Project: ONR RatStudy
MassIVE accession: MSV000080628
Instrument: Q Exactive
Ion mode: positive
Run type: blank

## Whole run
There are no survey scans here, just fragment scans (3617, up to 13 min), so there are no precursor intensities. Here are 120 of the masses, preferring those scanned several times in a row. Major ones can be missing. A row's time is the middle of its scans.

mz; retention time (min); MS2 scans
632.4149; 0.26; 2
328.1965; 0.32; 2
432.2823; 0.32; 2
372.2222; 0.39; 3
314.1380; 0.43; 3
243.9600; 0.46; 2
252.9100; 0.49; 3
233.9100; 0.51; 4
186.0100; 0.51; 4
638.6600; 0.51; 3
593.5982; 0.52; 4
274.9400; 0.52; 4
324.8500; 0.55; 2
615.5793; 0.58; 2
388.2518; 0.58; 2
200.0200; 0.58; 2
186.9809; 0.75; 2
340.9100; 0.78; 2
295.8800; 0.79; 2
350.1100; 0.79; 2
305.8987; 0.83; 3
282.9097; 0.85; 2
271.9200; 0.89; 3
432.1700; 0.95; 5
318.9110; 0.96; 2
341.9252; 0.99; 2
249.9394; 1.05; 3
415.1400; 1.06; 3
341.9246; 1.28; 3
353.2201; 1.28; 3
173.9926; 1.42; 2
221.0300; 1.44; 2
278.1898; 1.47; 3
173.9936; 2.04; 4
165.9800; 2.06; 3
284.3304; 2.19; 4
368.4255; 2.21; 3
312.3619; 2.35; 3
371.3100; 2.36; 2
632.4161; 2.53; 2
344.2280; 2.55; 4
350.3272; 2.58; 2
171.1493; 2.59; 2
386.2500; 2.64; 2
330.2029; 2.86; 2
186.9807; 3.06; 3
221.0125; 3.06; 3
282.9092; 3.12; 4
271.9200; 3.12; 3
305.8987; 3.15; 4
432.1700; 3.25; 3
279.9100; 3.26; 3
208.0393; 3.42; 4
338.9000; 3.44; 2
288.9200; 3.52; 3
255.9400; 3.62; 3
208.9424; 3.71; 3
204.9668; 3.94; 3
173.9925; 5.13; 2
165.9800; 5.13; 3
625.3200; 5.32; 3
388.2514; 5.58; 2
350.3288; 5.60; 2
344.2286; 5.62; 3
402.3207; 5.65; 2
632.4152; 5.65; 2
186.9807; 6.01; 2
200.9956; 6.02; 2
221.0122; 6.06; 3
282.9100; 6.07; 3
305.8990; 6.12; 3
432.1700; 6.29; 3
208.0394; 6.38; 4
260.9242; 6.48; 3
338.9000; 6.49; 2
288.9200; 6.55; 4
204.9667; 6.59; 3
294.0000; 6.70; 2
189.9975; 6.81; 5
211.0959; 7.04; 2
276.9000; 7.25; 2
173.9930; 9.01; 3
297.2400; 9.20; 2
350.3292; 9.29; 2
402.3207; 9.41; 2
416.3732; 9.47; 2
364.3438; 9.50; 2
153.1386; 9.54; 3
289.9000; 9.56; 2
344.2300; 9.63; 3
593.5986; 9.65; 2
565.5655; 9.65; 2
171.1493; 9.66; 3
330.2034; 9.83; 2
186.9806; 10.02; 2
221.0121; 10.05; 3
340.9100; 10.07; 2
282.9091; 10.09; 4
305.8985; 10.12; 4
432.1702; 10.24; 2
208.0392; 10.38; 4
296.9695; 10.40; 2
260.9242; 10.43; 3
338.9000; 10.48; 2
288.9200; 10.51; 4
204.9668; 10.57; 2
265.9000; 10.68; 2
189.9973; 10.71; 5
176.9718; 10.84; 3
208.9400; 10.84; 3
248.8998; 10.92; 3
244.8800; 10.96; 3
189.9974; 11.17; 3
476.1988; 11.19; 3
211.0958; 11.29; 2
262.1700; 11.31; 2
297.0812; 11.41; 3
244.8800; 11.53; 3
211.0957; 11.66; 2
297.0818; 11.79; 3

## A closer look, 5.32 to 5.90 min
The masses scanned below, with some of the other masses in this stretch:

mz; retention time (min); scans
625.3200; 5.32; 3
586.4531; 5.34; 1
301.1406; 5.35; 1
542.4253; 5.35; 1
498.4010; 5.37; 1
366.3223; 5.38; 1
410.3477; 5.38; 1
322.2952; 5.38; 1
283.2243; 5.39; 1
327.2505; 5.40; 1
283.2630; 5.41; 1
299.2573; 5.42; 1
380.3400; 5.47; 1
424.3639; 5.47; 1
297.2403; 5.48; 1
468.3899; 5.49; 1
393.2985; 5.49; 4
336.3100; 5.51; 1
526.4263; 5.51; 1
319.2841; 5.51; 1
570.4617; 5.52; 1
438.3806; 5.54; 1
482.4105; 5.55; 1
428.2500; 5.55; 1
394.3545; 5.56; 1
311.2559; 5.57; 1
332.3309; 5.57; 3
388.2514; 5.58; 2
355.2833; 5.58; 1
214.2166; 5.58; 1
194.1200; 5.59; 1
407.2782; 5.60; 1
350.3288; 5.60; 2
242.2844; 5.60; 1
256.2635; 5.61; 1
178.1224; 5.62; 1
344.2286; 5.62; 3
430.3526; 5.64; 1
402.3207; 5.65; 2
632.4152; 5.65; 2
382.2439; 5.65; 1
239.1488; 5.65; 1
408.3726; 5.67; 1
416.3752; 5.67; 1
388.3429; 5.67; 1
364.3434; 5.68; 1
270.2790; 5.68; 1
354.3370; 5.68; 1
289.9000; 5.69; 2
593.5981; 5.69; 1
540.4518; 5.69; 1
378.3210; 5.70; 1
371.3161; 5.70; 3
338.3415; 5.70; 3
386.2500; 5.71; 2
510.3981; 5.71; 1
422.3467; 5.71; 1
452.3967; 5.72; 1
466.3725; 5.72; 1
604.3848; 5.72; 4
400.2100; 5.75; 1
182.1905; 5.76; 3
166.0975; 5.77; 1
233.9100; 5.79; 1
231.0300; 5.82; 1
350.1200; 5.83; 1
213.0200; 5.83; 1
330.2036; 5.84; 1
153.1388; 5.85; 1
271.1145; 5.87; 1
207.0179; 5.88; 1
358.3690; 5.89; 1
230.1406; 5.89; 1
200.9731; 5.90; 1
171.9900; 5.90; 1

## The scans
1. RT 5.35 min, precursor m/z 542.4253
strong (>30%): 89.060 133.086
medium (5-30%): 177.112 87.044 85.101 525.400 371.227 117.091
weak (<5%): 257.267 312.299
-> Ion C27H60NO9+, likely [M+NH4]+ of C27H56O9; structure open. Class: Organooxygen compounds.
Ranked candidates for C27H56O9 [M+NH4]+: 0.18 CCCCCCCCCCCOCCOCCOCCOCCOCCOCCOCCOCCO; 0.10 CCCCCCCCCC(C)OCCOCCOCCOCCOCCOCCOCCOCCO (in silico); 0.04 CCCCCCCCC(CC)OCCOCCOCCOCCOCCOCCOCCOCCO (in silico); 0.68 something else
Peak formulas, by exact mass: m/z 85.101 C6H13+; m/z 87.044 C4H7O2+; m/z 89.060 C4H9O2+; m/z 117.091 C6H13O2+; m/z 133.086 C6H13O3+; m/z 177.112 C8H17O4+; m/z 371.227 C16H35O9+ loss of C11H25N; m/z 525.400 C27H57O9+ loss of NH3

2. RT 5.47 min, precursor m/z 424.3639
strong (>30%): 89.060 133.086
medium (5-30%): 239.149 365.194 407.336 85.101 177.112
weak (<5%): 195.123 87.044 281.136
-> Laureth-5, CCCCCCCCCCCCOCCOCCOCCOCCOCCO or a close isomer (C22H46O6, [M+NH4]+). Class: Organooxygen compounds.
Ranked candidates for C22H46O6 [M+NH4]+: 0.40 Laureth-5, CCCCCCCCCCCCOCCOCCOCCOCCOCCO; 0.60 something else
Peak formulas, by exact mass: m/z 85.101 C6H13+; m/z 87.044 C4H7O2+; m/z 195.123 C8H19O5+; m/z 239.149 C10H23O6+ loss of C12H27N; m/z 407.336 C22H47O6+ loss of NH3

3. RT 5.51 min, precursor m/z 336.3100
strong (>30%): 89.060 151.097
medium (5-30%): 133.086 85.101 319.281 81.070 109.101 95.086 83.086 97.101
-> Triethylene Glycol Monododecyl Ether, CCCCCCCCCCCCOCCOCCOCCO or a close isomer (C18H38O4, [M+NH4]+). Class: Organooxygen compounds.
Ranked candidates for C18H38O4 [M+NH4]+: 0.35 Triethylene Glycol Monododecyl Ether, CCCCCCCCCCCCOCCOCCOCCO; 0.06 2-[2-[2-(10-methylundecoxy)ethoxy]ethoxy]ethanol, CC(C)CCCCCCCCCOCCOCCOCCO; 0.05 2-[2-[2-(3-methylundecoxy)ethoxy]ethoxy]ethanol, CCCCCCCCC(C)CCOCCOCCOCCO; 0.04 2-[2-[2-(9-methylundecoxy)ethoxy]ethoxy]ethanol, CCC(C)CCCCCCCCOCCOCCOCCO; 0.03 2-[2-[2-(5-methylundecoxy)ethoxy]ethoxy]ethanol, CCCCCCC(C)CCCCOCCOCCOCCO; 0.47 something else
Peak formulas, by exact mass: m/z 81.070 C6H9+; m/z 83.086 C6H11+; m/z 85.101 C6H13+; m/z 95.086 C7H11+; m/z 97.101 C7H13+; m/z 109.101 C8H13+; m/z 151.097 C6H15O4+ loss of C12H27N

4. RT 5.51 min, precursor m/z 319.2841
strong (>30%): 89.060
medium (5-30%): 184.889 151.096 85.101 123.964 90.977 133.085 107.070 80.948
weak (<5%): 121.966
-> Elutes with scan 3, and together they fit one molecule, C18H38O4, as [M+NH4]+ there and [M+H]+ here. [M+H]+ of C18H38O4; probably Triethylene Glycol Monododecyl Ether, CCCCCCCCCCCCOCCOCCOCCO or a near isomer. Class: Organooxygen compounds.
Ranked candidates for C18H38O4 [M+H]+: 0.34 Triethylene Glycol Monododecyl Ether, CCCCCCCCCCCCOCCOCCOCCO; 0.66 something else
Peak formulas, by exact mass: m/z 85.101 C6H13+; m/z 107.070 C4H11O3+; m/z 151.096 C6H15O4+ loss of C12H24

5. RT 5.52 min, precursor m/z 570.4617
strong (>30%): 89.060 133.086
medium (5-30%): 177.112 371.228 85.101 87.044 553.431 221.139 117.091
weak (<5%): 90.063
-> Ion C29H64NO9+, likely [M+NH4]+ of C29H60O9; structure open. Class: Organooxygen compounds.
Ranked candidates for C29H60O9 [M+NH4]+: 0.26 CCCCCCCCCCCC(C)OCCOCCOCCOCCOCCOCCOCCOCCO; 0.14 CCCCCCCCCCCCCOCCOCCOCCOCCOCCOCCOCCOCCO; 0.04 CCCCCCCCCCC(CC)OCCOCCOCCOCCOCCOCCOCCOCCO (in silico); 0.03 CCCCCCC(CCCCCC)OCCOCCOCCOCCOCCOCCOCCOCCO (in silico); 0.53 something else
Peak formulas, by exact mass: m/z 85.101 C6H13+; m/z 87.044 C4H7O2+; m/z 89.060 C4H9O2+; m/z 117.091 C6H13O2+; m/z 133.086 C6H13O3+; m/z 177.112 C8H17O4+; m/z 221.139 C10H21O5+; m/z 371.228 C16H35O9+ loss of C13H29N; m/z 553.431 C29H61O9+ loss of NH3

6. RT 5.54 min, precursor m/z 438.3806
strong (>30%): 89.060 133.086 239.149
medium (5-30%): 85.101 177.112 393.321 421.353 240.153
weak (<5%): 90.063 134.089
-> Ion C23H52NO6+, likely [M+NH4]+ of C23H48O6; structure open. Class: Organooxygen compounds.
Peak formulas, by exact mass: m/z 85.101 C6H13+; m/z 239.149 C10H23O6+ loss of C13H29N; m/z 393.321 C21H45O6+ loss of C2H7N; m/z 421.353 C23H49O6+ loss of NH3

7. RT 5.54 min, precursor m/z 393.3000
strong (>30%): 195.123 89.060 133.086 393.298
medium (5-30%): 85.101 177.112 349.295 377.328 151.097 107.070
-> Best ion formula, uncertain: C22H42NaO4+. Another ion of the same compound would help confirm this.
Peak formulas, by exact mass: m/z 85.101 C6H13+; m/z 107.070 C4H11O3+; m/z 151.097 C6H15O4+; m/z 393.298 C22H42NaO4+ (precursor)

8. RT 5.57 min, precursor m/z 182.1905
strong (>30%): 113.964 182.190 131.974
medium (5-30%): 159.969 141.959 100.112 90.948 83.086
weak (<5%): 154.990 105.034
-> Composition C12H24N+; not identified further. Much of the strong signal is not assigned to this ion.

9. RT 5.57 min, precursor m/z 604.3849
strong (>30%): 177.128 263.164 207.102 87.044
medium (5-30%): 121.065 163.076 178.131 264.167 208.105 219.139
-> Cc1cc(CCC(=O)OCCOCCOCCOC(=O)CCc2cc(C)c(O)c(C(C)(C)C)c2)cc(C(C)(C)C)c1O or a close isomer (C34H50O8, [M+NH4]+). Class: Benzene and substituted derivatives.
Ranked candidates for C34H50O8 [M+NH4]+: 0.43 Cc1cc(CCC(=O)OCCOCCOCCOC(=O)CCc2cc(C)c(O)c(C(C)(C)C)c2)cc(C(C)(C)C)c1O; 0.57 something else
Peak formulas, by exact mass: m/z 87.044 C4H7O2+; m/z 121.065 C8H9O+; m/z 163.076 C10H11O2+; m/z 177.128 C12H17O+; m/z 207.102 C12H15O3+; m/z 219.139 C14H19O2+; m/z 263.164 C16H23O3+

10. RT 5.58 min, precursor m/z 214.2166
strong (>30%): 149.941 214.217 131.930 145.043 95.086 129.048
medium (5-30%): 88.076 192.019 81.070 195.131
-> Best ion formula, uncertain: C13H28NO+.

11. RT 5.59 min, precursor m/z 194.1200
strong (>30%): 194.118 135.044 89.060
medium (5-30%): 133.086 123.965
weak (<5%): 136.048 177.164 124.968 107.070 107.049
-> Composition C11H16NO2+; not identified further.
Peak formulas, by exact mass: m/z 107.049 C7H7O+ loss of C4H9NO; m/z 135.044 C8H7O2+ loss of C3H9N; m/z 194.118 C11H16NO2+ (precursor)

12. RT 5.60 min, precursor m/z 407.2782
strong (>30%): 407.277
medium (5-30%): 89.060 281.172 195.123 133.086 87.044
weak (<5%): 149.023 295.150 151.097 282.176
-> Ion C22H40NaO5+, likely [M+Na]+ of C22H40O5; structure open. Another ion of the same compound would help confirm this.
Peak formulas, by exact mass: m/z 87.044 C4H7O2+; m/z 151.097 C6H15O4+; m/z 195.123 C8H19O5+; m/z 281.172 C14H26NaO4+ loss of C8H14O; m/z 295.150 C14H24NaO5+ loss of C8H16; m/z 407.277 C22H40NaO5+ (precursor)

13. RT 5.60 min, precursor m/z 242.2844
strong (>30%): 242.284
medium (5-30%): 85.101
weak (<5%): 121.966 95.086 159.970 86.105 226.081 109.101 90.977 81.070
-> Composition C16H36N+; not identified further. Class: Organonitrogen compounds.
Peak formulas, by exact mass: m/z 85.101 C6H13+ loss of C10H23N; m/z 242.284 C16H36N+ (precursor)

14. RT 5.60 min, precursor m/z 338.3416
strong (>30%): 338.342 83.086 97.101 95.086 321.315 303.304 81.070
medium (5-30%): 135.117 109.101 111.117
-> Composition C22H44NO+; not identified further. Class: Fatty Acyls.
Peak formulas, by exact mass: m/z 81.070 C6H9+; m/z 83.086 C6H11+; m/z 95.086 C7H11+; m/z 97.101 C7H13+; m/z 109.101 C8H13+; m/z 111.117 C8H15+; m/z 135.117 C10H15+; m/z 303.304 C22H39+ loss of H2O + NH3; m/z 321.315 C22H41O+ loss of NH3; m/z 338.342 C22H44NO+ (precursor)

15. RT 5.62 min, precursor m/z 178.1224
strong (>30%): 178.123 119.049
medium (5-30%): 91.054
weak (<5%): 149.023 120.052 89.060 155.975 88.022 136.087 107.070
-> Composition C11H16NO+; not identified further.
Peak formulas, by exact mass: m/z 91.054 C7H7+ loss of C4H9NO; m/z 119.049 C8H7O+ loss of C3H9N; m/z 178.123 C11H16NO+ (precursor)

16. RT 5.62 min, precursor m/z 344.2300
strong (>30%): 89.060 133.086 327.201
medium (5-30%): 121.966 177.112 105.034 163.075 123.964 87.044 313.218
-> heptaethylene glycol, OCCOCCOCCOCCOCCOCCOCCO or a close isomer (C14H30O8, [M+NH4]+). Class: Organooxygen compounds.
Ranked candidates for C14H30O8 [M+NH4]+: 0.46 heptaethylene glycol, OCCOCCOCCOCCOCCOCCOCCO; 0.54 something else
Peak formulas, by exact mass: m/z 87.044 C4H7O2+; m/z 89.060 C4H9O2+; m/z 105.034 C7H5O+; m/z 133.086 C6H13O3+; m/z 163.075 C10H11O2+; m/z 177.112 C8H17O4+; m/z 327.201 C14H31O8+ loss of NH3

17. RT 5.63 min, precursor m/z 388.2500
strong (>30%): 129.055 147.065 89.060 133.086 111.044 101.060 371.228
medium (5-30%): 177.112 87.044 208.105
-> Not annotated.

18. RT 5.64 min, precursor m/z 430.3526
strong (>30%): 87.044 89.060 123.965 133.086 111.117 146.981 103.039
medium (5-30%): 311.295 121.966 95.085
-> Best ion formula, uncertain: C22H49NNaO5+. Another ion of the same compound would help confirm this.
Peak formulas, by exact mass: m/z 87.044 C4H7O2+; m/z 95.085 C7H11+; m/z 103.039 C4H7O3+; m/z 111.117 C8H15+; m/z 311.295 C20H39O2+

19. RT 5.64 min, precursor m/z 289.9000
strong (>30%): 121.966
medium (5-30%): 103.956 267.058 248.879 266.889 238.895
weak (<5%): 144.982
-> Reads as inorganic or metal-containing ion.

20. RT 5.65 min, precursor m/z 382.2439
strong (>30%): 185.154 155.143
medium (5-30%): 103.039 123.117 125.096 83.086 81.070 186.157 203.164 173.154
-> Ion C17H36NO8+, likely [M+NH4]+ of C17H32O8; structure open.
Peak formulas, by exact mass: m/z 81.070 C6H9+; m/z 83.086 C6H11+; m/z 103.039 C4H7O3+; m/z 123.117 C9H15+; m/z 125.096 C8H13O+; m/z 155.143 C10H19O+; m/z 173.154 C10H21O2+; m/z 185.154 C11H21O2+ loss of C6H15NO6; m/z 203.164 C11H23O3+ loss of C6H13NO5

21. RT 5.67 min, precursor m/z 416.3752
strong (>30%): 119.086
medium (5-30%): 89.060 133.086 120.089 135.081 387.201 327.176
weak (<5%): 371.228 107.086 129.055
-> Unknown.

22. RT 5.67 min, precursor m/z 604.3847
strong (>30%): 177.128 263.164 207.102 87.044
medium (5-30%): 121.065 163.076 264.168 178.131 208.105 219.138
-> Cc1cc(CCC(=O)OCCOCCOCCOC(=O)CCc2cc(C)c(O)c(C(C)(C)C)c2)cc(C(C)(C)C)c1O or a close isomer (C34H50O8, [M+NH4]+). Class: Benzene and substituted derivatives.
Ranked candidates for C34H50O8 [M+NH4]+: 0.43 Cc1cc(CCC(=O)OCCOCCOCCOC(=O)CCc2cc(C)c(O)c(C(C)(C)C)c2)cc(C(C)(C)C)c1O; 0.57 something else
Peak formulas, by exact mass: m/z 87.044 C4H7O2+; m/z 121.065 C8H9O+; m/z 163.076 C10H11O2+; m/z 177.128 C12H17O+; m/z 207.102 C12H15O3+; m/z 219.138 C14H19O2+; m/z 263.164 C16H23O3+

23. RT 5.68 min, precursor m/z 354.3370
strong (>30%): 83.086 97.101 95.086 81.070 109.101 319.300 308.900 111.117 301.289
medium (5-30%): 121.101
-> Ion C22H44NO2+, likely [M+H]+ of C22H43NO2; structure open.
Peak formulas, by exact mass: m/z 81.070 C6H9+; m/z 83.086 C6H11+; m/z 95.086 C7H11+; m/z 97.101 C7H13+; m/z 109.101 C8H13+; m/z 111.117 C8H15+; m/z 121.101 C9H13+; m/z 301.289 C22H37+ loss of 2 H2O + NH3; m/z 319.300 C22H39O+ loss of H2O + NH3

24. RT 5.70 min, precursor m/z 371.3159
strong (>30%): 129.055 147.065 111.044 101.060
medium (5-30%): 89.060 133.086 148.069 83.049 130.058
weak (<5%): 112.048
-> [M+H]+ of C22H42O4. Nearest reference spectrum Di(2-ethylhexyl) adipate, CCCCC(CC)COC(=O)CCCCC(=O)OCC(CC)CCCC; the fit is partial, so an isomer is as likely. (Lipids and lipid-like molecules > Fatty Acyls).
Peak formulas, by exact mass: m/z 83.049 C5H7O+; m/z 101.060 C5H9O2+; m/z 111.044 C6H7O2+; m/z 129.055 C6H9O3+; m/z 147.065 C6H11O4+

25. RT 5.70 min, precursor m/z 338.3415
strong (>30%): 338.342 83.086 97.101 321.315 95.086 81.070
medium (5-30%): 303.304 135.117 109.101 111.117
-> Composition C22H44NO+; not identified further. Class: Fatty Acyls.
Peak formulas, by exact mass: m/z 81.070 C6H9+; m/z 83.086 C6H11+; m/z 95.086 C7H11+; m/z 97.101 C7H13+; m/z 109.101 C8H13+; m/z 111.117 C8H15+; m/z 135.117 C10H15+; m/z 303.304 C22H39+ loss of H2O + NH3; m/z 321.315 C22H41O+ loss of NH3; m/z 338.342 C22H44NO+ (precursor)

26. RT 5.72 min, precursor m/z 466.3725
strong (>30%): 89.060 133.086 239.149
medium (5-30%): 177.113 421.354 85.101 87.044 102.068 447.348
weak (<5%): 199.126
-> Ion C24H52NO7+, likely [M+NH4]+ of C24H48O7; structure open. Class: Carboxylic acids and derivatives.
Peak formulas, by exact mass: m/z 85.101 C6H13+; m/z 87.044 C4H7O2+; m/z 239.149 C10H23O6+; m/z 421.354 C23H49O6+ loss of CH3NO

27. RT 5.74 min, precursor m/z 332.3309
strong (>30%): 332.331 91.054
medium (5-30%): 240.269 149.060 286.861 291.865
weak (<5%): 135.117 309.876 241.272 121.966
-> Composition C23H42N+; not identified further. Class: Benzene and substituted derivatives.
Peak formulas, by exact mass: m/z 91.054 C7H7+; m/z 135.117 C10H15+ loss of C13H27N; m/z 240.269 C16H34N+ loss of C7H8; m/z 332.331 C23H42N+ (precursor)

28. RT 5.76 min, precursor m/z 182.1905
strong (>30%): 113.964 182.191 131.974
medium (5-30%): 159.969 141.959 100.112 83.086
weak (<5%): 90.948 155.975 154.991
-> Composition C12H24N+; not identified further. Much of the strong signal is not assigned to this ion.

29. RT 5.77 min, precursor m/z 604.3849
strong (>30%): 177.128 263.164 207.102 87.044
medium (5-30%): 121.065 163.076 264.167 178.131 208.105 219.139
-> Cc1cc(CCC(=O)OCCOCCOCCOC(=O)CCc2cc(C)c(O)c(C(C)(C)C)c2)cc(C(C)(C)C)c1O or a close isomer (C34H50O8, [M+NH4]+). Class: Benzene and substituted derivatives.
Ranked candidates for C34H50O8 [M+NH4]+: 0.43 Cc1cc(CCC(=O)OCCOCCOCCOC(=O)CCc2cc(C)c(O)c(C(C)(C)C)c2)cc(C(C)(C)C)c1O; 0.57 something else
Peak formulas, by exact mass: m/z 87.044 C4H7O2+; m/z 121.065 C8H9O+; m/z 163.076 C10H11O2+; m/z 177.128 C12H17O+; m/z 207.102 C12H15O3+; m/z 219.139 C14H19O2+; m/z 263.164 C16H23O3+

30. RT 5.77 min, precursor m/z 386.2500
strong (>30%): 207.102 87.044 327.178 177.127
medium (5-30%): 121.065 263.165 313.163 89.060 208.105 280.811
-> Neutral losses: C3H9N to 327.178.

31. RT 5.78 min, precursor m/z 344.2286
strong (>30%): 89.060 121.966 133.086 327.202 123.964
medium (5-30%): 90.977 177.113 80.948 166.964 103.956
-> [M+NH4]+ of C14H30O8: heptaethylene glycol, OCCOCCOCCOCCOCCOCCOCCO.
Ranked candidates for C14H30O8 [M+NH4]+: 1.00 heptaethylene glycol, OCCOCCOCCOCCOCCOCCOCCO; 0.00 something else
Peak formulas, by exact mass: m/z 89.060 C4H9O2+ (piece *CCOCCO); m/z 133.086 C6H13O3+ (piece *CCOCCOCCO); m/z 177.113 C8H17O4+ (piece *CCOCCOCCOCCO); m/z 327.202 C14H31O8+ loss of NH3

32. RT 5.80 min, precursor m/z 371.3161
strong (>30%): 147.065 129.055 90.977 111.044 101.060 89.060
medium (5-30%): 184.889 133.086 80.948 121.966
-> Composition C22H43O4+; not identified further.
Peak formulas, by exact mass: m/z 101.060 C5H9O2+; m/z 111.044 C6H7O2+; m/z 129.055 C6H9O3+; m/z 147.065 C6H11O4+

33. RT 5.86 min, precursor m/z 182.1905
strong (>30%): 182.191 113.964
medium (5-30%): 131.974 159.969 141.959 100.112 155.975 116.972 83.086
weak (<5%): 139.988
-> Composition C12H24N+; not identified further. Much of the strong signal is not assigned to this ion.

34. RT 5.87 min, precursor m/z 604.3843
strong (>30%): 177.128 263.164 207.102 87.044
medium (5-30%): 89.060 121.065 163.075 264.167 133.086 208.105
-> Cc1cc(CCC(=O)OCCOCCOCCOC(=O)CCc2cc(C)c(O)c(C(C)(C)C)c2)cc(C(C)(C)C)c1O or a close isomer (C34H50O8, [M+NH4]+). Class: Benzene and substituted derivatives.
Ranked candidates for C34H50O8 [M+NH4]+: 0.42 Cc1cc(CCC(=O)OCCOCCOCCOC(=O)CCc2cc(C)c(O)c(C(C)(C)C)c2)cc(C(C)(C)C)c1O; 0.58 something else
Peak formulas, by exact mass: m/z 87.044 C4H7O2+; m/z 121.065 C8H9O+; m/z 163.075 C10H11O2+; m/z 177.128 C12H17O+; m/z 207.102 C12H15O3+; m/z 263.164 C16H23O3+

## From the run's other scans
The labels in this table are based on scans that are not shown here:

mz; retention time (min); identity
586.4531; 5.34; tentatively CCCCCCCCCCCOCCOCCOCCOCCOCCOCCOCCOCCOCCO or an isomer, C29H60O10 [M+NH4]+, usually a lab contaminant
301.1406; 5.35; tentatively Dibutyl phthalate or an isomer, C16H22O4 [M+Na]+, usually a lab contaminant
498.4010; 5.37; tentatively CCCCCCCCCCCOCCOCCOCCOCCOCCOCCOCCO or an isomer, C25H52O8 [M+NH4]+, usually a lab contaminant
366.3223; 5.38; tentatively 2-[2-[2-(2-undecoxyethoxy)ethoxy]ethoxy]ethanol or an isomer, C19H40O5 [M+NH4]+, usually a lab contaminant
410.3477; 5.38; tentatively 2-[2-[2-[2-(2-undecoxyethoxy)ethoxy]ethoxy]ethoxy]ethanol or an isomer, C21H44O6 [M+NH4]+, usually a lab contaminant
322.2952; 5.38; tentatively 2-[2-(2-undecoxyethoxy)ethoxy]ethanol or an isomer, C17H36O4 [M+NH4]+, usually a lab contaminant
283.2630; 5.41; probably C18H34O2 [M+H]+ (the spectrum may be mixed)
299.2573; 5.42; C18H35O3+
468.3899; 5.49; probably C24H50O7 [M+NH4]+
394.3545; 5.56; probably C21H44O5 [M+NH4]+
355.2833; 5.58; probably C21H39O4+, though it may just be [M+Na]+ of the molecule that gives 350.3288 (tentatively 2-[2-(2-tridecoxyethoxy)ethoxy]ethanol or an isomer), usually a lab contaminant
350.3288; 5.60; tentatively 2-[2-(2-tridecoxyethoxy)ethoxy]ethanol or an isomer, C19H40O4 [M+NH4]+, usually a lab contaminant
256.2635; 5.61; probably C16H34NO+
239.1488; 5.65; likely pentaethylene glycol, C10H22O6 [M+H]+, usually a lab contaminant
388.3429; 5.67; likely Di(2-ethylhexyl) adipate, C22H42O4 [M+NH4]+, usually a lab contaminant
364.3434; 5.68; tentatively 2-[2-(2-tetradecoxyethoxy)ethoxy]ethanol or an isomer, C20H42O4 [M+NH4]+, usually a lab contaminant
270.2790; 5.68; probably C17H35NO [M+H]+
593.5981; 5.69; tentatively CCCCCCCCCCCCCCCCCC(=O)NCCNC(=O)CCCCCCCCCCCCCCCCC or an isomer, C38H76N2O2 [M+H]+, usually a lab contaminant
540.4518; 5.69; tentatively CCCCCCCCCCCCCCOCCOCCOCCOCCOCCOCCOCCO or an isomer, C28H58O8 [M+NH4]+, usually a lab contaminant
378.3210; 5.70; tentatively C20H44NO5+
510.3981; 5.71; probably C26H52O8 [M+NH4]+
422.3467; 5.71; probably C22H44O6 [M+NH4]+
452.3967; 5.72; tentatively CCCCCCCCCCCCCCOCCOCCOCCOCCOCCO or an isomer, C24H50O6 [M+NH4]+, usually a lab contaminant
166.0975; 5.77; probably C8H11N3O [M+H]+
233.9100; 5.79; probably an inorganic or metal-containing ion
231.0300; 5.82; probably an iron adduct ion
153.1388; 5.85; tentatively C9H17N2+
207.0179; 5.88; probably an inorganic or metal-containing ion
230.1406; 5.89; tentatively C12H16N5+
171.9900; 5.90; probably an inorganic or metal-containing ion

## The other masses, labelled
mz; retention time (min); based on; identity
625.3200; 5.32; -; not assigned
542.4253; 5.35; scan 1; probably C27H56O9 [M+NH4]+
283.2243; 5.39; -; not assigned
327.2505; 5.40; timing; probably [M+Na]+ of the molecule that gives 322.2952 (tentatively 2-[2-(2-undecoxyethoxy)ethoxy]ethanol or an isomer), usually a lab contaminant
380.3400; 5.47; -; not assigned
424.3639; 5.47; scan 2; Laureth-5 or an isomer, C22H46O6 [M+NH4]+, usually a lab contaminant
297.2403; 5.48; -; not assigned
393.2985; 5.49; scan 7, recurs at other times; tentatively C22H42NaO4+ (perhaps background, or a peak's tail)
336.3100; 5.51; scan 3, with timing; probably [M+NH4]+ of the molecule that gives 319.2841 (likely Triethylene Glycol Monododecyl Ether or an isomer), usually a lab contaminant
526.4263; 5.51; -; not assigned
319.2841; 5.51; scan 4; likely Triethylene Glycol Monododecyl Ether or an isomer, C18H38O4 [M+H]+, usually a lab contaminant
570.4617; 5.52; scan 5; probably C29H60O9 [M+NH4]+
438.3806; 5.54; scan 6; probably C23H48O6 [M+NH4]+
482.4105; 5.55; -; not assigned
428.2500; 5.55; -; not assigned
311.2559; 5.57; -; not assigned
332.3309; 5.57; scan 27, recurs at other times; C23H42N+ (perhaps background, or a peak's tail)
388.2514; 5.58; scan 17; not assigned
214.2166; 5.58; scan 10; tentatively C13H28NO+
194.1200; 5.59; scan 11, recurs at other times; C11H16NO2+ (perhaps background, or a peak's tail)
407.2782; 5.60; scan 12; probably C22H40O5 [M+Na]+
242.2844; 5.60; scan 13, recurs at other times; C16H36N+ (perhaps background, or a peak's tail)
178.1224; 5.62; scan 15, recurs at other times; C11H16NO+ (perhaps background, or a peak's tail)
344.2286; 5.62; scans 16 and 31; heptaethylene glycol or an isomer, C14H30O8 [M+NH4]+, usually a lab contaminant
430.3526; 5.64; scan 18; tentatively C22H49NNaO5+
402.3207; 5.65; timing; probably [M+NH4]+ of the molecule that gives 407.2782 (C22H40O5)
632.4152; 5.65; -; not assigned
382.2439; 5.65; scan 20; probably C17H32O8 [M+NH4]+
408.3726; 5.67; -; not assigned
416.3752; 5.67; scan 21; not assigned
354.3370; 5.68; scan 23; probably C22H43NO2 [M+H]+
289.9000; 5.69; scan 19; probably an inorganic or metal-containing ion
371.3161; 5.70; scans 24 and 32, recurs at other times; tentatively Di(2-ethylhexyl) adipate or an isomer, C22H42O4 [M+H]+, usually a lab contaminant (perhaps background, or a peak's tail)
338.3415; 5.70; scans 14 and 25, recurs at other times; C22H44NO+ (perhaps background, or a peak's tail)
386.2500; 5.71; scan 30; not assigned
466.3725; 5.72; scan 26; probably C24H48O7 [M+NH4]+
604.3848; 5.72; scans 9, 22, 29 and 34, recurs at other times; Cc1cc(CCC(=O)OCCOCCOCCOC(=O)CCc2cc(C)c(O)c(C(C)(C)C)c2)cc(C(C)(C)C)c1O or an isomer, C34H50O8 [M+NH4]+, usually a lab contaminant (perhaps background, or a peak's tail)
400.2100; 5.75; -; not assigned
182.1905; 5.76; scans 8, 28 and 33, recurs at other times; probably C12H24N+ (the spectrum may be mixed) (perhaps background, or a peak's tail)
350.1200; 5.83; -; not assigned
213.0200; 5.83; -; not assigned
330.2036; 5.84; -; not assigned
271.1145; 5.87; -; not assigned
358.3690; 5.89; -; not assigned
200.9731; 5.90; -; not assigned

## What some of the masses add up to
- At 5.38 min, 2 masses probably come from one molecule, tentatively 2-[2-(2-undecoxyethoxy)ethoxy]ethanol or an isomer (C17H36O4), usually a lab contaminant: 322.2952 [M+NH4]+ and 327.2505 [M+Na]+.
- At 5.51 min, 2 masses probably come from one molecule, likely Triethylene Glycol Monododecyl Ether or an isomer (C18H38O4), usually a lab contaminant: 319.2841 [M+H]+ and 336.3100 [M+NH4]+.
- At 5.60 min, 2 masses probably come from one molecule, C22H40O5: 407.2782 [M+Na]+ and 402.3207 [M+NH4]+.